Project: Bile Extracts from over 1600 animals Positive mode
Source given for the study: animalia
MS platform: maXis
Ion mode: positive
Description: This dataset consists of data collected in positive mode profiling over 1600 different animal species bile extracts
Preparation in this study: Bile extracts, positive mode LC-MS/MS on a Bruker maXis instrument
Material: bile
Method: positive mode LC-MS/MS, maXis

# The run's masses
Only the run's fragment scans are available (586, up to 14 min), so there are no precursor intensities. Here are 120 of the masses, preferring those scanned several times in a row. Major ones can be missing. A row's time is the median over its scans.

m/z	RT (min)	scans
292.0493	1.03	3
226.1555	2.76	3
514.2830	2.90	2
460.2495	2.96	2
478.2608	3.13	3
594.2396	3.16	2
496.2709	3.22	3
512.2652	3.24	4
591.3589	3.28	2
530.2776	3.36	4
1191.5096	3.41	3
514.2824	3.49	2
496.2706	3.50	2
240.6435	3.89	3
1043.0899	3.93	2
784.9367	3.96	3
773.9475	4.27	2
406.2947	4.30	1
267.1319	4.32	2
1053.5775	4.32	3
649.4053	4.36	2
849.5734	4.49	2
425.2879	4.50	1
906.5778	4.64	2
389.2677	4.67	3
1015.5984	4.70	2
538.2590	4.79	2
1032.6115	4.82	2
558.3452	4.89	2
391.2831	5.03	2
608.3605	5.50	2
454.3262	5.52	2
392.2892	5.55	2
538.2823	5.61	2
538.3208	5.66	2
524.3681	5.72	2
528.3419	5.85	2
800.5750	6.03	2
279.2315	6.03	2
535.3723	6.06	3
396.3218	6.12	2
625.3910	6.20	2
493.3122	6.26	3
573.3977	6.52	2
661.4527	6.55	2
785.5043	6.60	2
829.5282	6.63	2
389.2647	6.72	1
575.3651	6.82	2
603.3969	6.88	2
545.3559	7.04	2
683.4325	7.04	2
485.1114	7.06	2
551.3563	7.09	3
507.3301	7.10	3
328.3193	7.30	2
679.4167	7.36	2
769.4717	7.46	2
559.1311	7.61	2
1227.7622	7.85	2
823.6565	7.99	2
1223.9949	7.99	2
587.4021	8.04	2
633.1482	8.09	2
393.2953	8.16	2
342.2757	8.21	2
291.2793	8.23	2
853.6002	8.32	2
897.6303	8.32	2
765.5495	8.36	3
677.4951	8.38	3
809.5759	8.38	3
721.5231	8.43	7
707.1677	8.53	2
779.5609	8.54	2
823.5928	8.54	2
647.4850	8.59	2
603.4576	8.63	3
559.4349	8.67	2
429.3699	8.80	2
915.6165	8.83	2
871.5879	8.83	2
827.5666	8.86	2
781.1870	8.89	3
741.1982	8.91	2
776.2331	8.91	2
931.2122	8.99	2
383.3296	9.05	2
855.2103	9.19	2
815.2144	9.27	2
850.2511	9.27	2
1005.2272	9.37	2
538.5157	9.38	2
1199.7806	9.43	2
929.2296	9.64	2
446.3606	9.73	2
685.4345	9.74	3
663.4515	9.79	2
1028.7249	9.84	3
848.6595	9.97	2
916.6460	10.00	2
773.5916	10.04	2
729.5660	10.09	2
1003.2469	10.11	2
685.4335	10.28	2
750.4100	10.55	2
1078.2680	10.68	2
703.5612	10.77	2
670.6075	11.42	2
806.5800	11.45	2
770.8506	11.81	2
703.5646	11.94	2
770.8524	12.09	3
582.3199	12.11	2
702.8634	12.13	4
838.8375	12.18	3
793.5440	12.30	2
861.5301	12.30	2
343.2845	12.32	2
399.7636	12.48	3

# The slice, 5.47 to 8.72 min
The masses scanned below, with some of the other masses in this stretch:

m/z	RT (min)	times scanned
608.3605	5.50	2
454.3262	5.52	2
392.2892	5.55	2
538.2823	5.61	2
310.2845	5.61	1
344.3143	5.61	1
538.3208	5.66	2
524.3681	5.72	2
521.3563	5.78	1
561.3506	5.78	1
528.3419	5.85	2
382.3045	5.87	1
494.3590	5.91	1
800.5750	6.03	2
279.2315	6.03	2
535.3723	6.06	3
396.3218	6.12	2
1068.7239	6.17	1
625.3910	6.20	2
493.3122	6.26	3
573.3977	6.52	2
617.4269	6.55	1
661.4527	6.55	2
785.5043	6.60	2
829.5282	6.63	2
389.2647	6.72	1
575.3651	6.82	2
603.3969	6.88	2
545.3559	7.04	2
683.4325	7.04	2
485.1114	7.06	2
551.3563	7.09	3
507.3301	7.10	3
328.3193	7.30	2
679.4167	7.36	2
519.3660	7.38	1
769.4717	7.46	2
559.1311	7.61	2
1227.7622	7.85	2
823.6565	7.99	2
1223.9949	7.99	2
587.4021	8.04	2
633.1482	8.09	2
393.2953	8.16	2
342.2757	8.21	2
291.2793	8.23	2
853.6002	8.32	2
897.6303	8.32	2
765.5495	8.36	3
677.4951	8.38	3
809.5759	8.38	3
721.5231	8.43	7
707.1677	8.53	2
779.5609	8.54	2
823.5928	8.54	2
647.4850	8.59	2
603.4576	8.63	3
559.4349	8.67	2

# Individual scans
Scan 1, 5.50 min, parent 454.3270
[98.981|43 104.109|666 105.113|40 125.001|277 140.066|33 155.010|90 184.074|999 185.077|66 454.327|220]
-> Probably LPC O-14:0, C22H48NO6P, as [M+H]+. Confidence 0.78.
Peak formulas, by exact mass: 454.327 C22H49NO6P+ (precursor) | 155.010 C3H8O5P+ | 125.001 C2H6O4P+ | 104.109 C5H14NO+

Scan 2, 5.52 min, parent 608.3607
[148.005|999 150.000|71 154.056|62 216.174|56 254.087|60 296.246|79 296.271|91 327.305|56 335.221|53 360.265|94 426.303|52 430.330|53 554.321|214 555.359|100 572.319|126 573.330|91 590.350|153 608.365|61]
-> Ion formula probably C31H55NNaO7S+. Another ion of the same compound would help confirm this. Confidence 0.78.
Peak formulas, by exact mass: 608.365 C31H55NNaO7S+ (precursor) | 590.350 C31H53NNaO6S+ (loss of H2O) | 254.087 C12H16NO3S+

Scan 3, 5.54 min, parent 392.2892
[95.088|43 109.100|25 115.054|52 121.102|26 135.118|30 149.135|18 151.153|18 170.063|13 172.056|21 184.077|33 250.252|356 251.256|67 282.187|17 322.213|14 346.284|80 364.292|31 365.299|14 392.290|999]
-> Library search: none. Tentative formulas, best first: C22H38N3O3+ 0.75. The first would be C22H37N3O3 as [M+H]+. Under C22H38N3O3+: assigned product ions: 346.284 C21H36N3O+, 282.187 C19H24NO+, 250.252 C17H32N+, 184.077 C12H10NO+, 135.118 C10H15+, 121.102 C9H13+, 115.054 C9H7+. Mass differences fit CH2O2 to 346.284.

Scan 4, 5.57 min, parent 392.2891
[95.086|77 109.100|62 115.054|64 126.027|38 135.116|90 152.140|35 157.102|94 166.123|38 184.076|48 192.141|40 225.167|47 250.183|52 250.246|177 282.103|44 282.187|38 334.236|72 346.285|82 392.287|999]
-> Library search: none. No formula scored well. Mass differences fit CH2O2 to 346.285. Low-mass fragments fit 95.086 C7H11+.

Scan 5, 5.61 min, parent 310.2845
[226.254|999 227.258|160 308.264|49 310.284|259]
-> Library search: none. Tentative formulas, best first: C18H36N3O+ 0.26.

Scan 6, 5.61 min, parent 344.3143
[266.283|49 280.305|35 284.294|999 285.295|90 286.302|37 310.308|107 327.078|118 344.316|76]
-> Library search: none. Tentative formulas, best first: C20H42NO3+ 0.52. Under C20H42NO3+: assigned product ions: 284.294 C18H38NO+, 266.283 C18H36N+. Mass differences fit C2H4O2 to 284.294.

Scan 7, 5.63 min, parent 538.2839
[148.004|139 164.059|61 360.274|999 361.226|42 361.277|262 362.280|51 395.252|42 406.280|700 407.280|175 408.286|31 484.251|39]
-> Likely formula C26H45NO7S ([M+Na]+, ion C26H45NNaO7S+). This scan alone may not settle the call. Confidence 0.76.
Ranked candidates for C26H45NO7S [M+Na]+: CC(CCC(=O)NCCS(=O)(=O)O)C1CCC2C3(O)CCC4CC(O)CCC4(C)C3CC(O)C12C (6%) | Taurocholic acid, CC(CCC(=O)NCCS(=O)(=O)O)C1CCC2C3C(O)CC4CC(O)CCC4(C)C3CC(O)C12C (4%) | CC(CCC(=O)NCCS(=O)(=O)O)C1CCC2C3CC(O)C4CC(O)CCC4(C)C3CC(O)C12C (4%) | not listed (86%)
Peak formulas, by exact mass: 361.226 C18H33O7+ (loss of C8H12NNaS)

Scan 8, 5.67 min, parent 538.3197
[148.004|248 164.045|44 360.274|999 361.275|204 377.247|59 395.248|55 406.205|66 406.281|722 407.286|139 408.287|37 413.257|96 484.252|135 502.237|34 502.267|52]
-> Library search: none. Tentative formulas, best first: C29H48NO6S+ 0.27. Mass differences fit C5H8O4 to 406.281.

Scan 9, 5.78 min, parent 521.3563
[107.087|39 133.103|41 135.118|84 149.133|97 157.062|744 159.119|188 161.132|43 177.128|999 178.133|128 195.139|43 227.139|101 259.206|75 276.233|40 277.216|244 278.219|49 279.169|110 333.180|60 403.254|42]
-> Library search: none. Tentative formulas, best first: C29H49N2O6+ 0.29. Low-mass fragments fit 149.133 C11H17+, 135.118 C10H15+.

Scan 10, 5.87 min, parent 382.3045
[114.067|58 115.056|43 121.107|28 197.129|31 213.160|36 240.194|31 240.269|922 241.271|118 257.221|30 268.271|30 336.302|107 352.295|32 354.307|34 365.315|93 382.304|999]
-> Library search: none. Tentative formulas, best first: C21H40N3O3+ 0.91. The first would be C21H39N3O3 as [M+H]+. Under C21H40N3O3+: assigned product ions: 336.302 C20H38N3O+, 240.269 C16H34N+, 115.056 C9H7+, 114.067 C4H8N3O+. Mass differences fit CH2O2 to 336.302.

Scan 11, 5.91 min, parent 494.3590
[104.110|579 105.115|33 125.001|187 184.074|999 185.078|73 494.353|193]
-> Probably LPC O-17:1, C25H52NO6P, as [M+H]+. Confidence 0.87.
Peak formulas, by exact mass: 184.074 C5H15NO4P+ | 125.001 C2H6O4P+

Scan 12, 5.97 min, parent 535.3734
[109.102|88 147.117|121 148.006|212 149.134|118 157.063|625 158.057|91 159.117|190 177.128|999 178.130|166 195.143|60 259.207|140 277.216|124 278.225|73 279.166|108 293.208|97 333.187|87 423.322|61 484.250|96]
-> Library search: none. No formula scored well. Low-mass fragments fit 159.117 C12H15+, 149.134 C11H17+, 109.102 C8H13+.

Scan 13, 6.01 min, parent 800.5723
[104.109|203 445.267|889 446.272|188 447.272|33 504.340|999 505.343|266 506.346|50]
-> Ion formula probably C44H83NO9P+.

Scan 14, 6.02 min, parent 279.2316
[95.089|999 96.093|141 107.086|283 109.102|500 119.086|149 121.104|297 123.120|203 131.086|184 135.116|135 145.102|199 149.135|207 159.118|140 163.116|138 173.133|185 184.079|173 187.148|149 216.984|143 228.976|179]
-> Ion formula C18H31O2+; adduct and structure open. This scan alone may not settle the call. Some main peaks are unassigned, so the spectrum may be mixed.

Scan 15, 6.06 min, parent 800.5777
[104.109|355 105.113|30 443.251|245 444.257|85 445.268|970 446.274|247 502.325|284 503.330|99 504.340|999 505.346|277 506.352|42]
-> Ion formula probably C44H83NO9P+.

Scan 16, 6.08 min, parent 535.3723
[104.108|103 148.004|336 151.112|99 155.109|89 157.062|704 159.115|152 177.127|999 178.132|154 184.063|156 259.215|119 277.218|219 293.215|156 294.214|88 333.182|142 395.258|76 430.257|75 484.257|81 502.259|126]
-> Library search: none. No formula scored well. Low-mass fragments fit 104.108 C5H14NO+.

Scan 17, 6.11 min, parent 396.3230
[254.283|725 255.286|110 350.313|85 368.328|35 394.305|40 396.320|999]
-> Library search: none. Tentative formulas, best first: C27H42NO+ 0.65; C20H47NO4P+ 0.15; C22H42N3O3+ 0.13. The first would be C27H41NO as [M+H]+. Under C27H42NO+: fragment formulas: 368.328 C26H42N+, 254.283 C17H36N+.

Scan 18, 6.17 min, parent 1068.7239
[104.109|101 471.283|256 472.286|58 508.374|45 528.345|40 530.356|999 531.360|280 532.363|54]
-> Ion formula probably C58H106N3O10S2+. Another ion of the same compound would help confirm this. Some main peaks are unassigned, so the spectrum may be mixed.

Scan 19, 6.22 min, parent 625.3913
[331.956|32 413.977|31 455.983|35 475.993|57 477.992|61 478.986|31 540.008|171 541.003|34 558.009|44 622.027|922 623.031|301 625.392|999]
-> Ion formula C32H58NaO10+; adduct and structure open. Another ion of the same compound would help confirm this. Some main peaks are unassigned, so the spectrum may be mixed.

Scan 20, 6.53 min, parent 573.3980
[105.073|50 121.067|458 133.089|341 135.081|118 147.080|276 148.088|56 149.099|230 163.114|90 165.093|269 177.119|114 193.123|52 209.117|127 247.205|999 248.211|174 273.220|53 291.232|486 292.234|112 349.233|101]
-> [M+H]+ of C31H56O9; best candidate, uncertain: CCCCCCCCCc1ccc(OCCOCCOCCOCCOCCOCCOCCOCCO)cc1. Confidence 0.51.
Ranked candidates for C31H56O9 [M+H]+: CCCCCCCCCc1ccc(OCCOCCOCCOCCOCCOCCOCCOCCO)cc1 (51%) | CCCCCCC(C)(C)c1ccc(OCCOCCOCCOCCOCCOCCOCCOCCO)cc1 (3%) | CCC(C)CCC(CC)c1ccc(OCCOCCOCCOCCOCCOCCOCCOCCO)cc1 (3%) | not listed (43%)
Peak formulas, by exact mass: 291.232 C19H31O2+ | 273.220 C19H29O+ | 247.205 C17H27O+ | 209.117 C12H17O3+ | 193.123 C12H17O2+ | 165.093 C10H13O2+ | 147.080 C10H11O+ | 135.081 C9H11O+

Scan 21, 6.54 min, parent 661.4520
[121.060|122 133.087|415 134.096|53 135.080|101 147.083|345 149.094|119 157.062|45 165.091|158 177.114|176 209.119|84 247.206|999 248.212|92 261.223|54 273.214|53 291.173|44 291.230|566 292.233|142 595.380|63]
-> Tentatively CCCCCCCCCc1ccc(OCCOCCOCCOCCOCCOCCOCCOCCOCCOCCO)cc1 or a related isomer (C35H64O11, [M+H]+). Confidence 0.51.
Ranked candidates for C35H64O11 [M+H]+: CCCCCCCCCc1ccc(OCCOCCOCCOCCOCCOCCOCCOCCOCCOCCO)cc1 (41%) | CCCCCCCCCc1ccccc1OCCOCCOCCOCCOCCOCCOCCOCCOCCOCCO (4%) | not listed (55%)
Peak formulas, by exact mass: 595.380 C33H55O9+ | 291.230 C19H31O2+ | 291.173 C21H23O+ | 261.223 C18H29O+ | 247.206 C17H27O+ | 209.119 C12H17O3+ | 165.091 C10H13O2+ | 135.080 C9H11O+ | 133.087 C6H13O3+

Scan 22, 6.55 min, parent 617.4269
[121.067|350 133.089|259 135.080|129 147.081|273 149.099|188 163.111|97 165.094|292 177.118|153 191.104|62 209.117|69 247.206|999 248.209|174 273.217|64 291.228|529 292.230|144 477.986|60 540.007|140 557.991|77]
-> Ion formula C33H61O10+; adduct and structure open. Another ion of the same compound would help confirm this. Some main peaks are unassigned, so the spectrum may be mixed.

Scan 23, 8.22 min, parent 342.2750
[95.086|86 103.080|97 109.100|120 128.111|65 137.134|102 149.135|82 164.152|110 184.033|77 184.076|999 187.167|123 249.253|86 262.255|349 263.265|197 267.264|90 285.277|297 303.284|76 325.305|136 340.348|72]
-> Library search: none. Tentative formulas, best first: C18H36N3O3+ 0.09. Low-mass fragments fit 95.086 C7H11+.

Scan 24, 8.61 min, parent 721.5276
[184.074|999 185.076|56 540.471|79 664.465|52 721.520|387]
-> Ion formula probably C41H74N2O6P+. This scan alone may not settle the call. Confidence 0.67.
Peak formulas, by exact mass: 664.465 C38H67NO6P+ (loss of C3H7N) | 184.074 C5H15NO4P+

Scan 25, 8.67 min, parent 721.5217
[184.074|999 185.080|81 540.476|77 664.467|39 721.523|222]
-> Tentatively the lipid SM 36:5;O3 (C41H75N2O7P, [M+H-H2O]+). This scan alone may not settle the call. Confidence 0.54.
Peak formulas, by exact mass: 721.523 C41H74N2O6P+ (precursor) | 540.476 C36H62NO2+ (loss of C5H12NO4P) | 184.074 C5H15NO4P+

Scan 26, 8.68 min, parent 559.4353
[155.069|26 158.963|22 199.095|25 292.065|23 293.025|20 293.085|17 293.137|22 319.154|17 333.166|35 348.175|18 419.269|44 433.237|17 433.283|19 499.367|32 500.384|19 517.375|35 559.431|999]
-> Ion formula probably C33H60NaO5+. This scan alone may not settle the call.

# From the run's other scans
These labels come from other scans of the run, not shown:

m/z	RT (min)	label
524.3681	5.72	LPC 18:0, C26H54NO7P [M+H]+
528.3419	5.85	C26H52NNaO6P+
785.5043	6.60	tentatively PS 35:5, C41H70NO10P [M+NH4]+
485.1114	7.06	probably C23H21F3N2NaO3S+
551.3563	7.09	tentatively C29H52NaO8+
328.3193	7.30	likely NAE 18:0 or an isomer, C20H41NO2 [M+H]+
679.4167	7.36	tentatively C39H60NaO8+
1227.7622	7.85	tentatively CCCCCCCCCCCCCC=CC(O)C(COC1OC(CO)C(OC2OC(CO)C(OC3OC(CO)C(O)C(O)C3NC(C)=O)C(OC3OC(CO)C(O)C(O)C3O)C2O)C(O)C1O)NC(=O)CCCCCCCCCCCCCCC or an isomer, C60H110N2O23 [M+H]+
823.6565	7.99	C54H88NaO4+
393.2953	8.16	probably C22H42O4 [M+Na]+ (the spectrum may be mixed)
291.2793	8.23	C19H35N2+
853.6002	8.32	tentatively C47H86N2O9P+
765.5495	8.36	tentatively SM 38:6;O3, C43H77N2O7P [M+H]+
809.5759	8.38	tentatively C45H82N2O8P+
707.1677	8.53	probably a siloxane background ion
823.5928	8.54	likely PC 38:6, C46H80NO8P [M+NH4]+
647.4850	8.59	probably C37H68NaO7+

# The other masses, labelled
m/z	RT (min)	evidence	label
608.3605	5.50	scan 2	tentatively C31H55NNaO7S+
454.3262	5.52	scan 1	likely LPC O-14:0, C22H48NO6P [M+H]+
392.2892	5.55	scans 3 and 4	unknown
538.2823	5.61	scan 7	probably C26H45NO7S [M+Na]+
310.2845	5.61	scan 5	unknown
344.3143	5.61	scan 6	unknown
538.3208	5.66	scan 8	unknown
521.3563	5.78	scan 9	unknown
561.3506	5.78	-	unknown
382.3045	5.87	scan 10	unknown
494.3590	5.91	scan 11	likely LPC O-17:1, C25H52NO6P [M+H]+
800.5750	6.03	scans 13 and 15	tentatively C44H83NO9P+
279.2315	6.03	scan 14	probably C18H31O2+ (the spectrum may be mixed)
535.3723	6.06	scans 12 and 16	unknown
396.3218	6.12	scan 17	unknown
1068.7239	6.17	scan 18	tentatively C58H106N3O10S2+ (the spectrum may be mixed)
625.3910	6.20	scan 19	probably C32H58NaO10+ (the spectrum may be mixed)
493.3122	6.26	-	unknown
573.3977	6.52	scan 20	tentatively CCCCCCCCCc1ccc(OCCOCCOCCOCCOCCOCCOCCOCCO)cc1, C31H56O9 [M+H]+, usually a lab contaminant
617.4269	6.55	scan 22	probably C33H61O10+ (the spectrum may be mixed), in a PEG-type series, so probably a contaminant
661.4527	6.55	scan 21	tentatively CCCCCCCCCc1ccc(OCCOCCOCCOCCOCCOCCOCCOCCOCCOCCO)cc1 or an isomer, C35H64O11 [M+H]+, usually a lab contaminant
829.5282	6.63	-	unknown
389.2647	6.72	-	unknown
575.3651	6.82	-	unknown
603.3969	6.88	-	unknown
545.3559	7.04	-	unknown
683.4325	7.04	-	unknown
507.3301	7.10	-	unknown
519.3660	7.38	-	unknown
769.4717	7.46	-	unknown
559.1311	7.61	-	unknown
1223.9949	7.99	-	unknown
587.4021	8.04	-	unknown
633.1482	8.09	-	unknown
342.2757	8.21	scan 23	unknown
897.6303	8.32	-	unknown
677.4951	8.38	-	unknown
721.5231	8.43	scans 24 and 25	tentatively SM 36:5;O3, C41H75N2O7P [M+H-H2O]+
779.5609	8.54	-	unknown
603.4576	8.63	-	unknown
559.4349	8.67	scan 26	tentatively C33H60NaO5+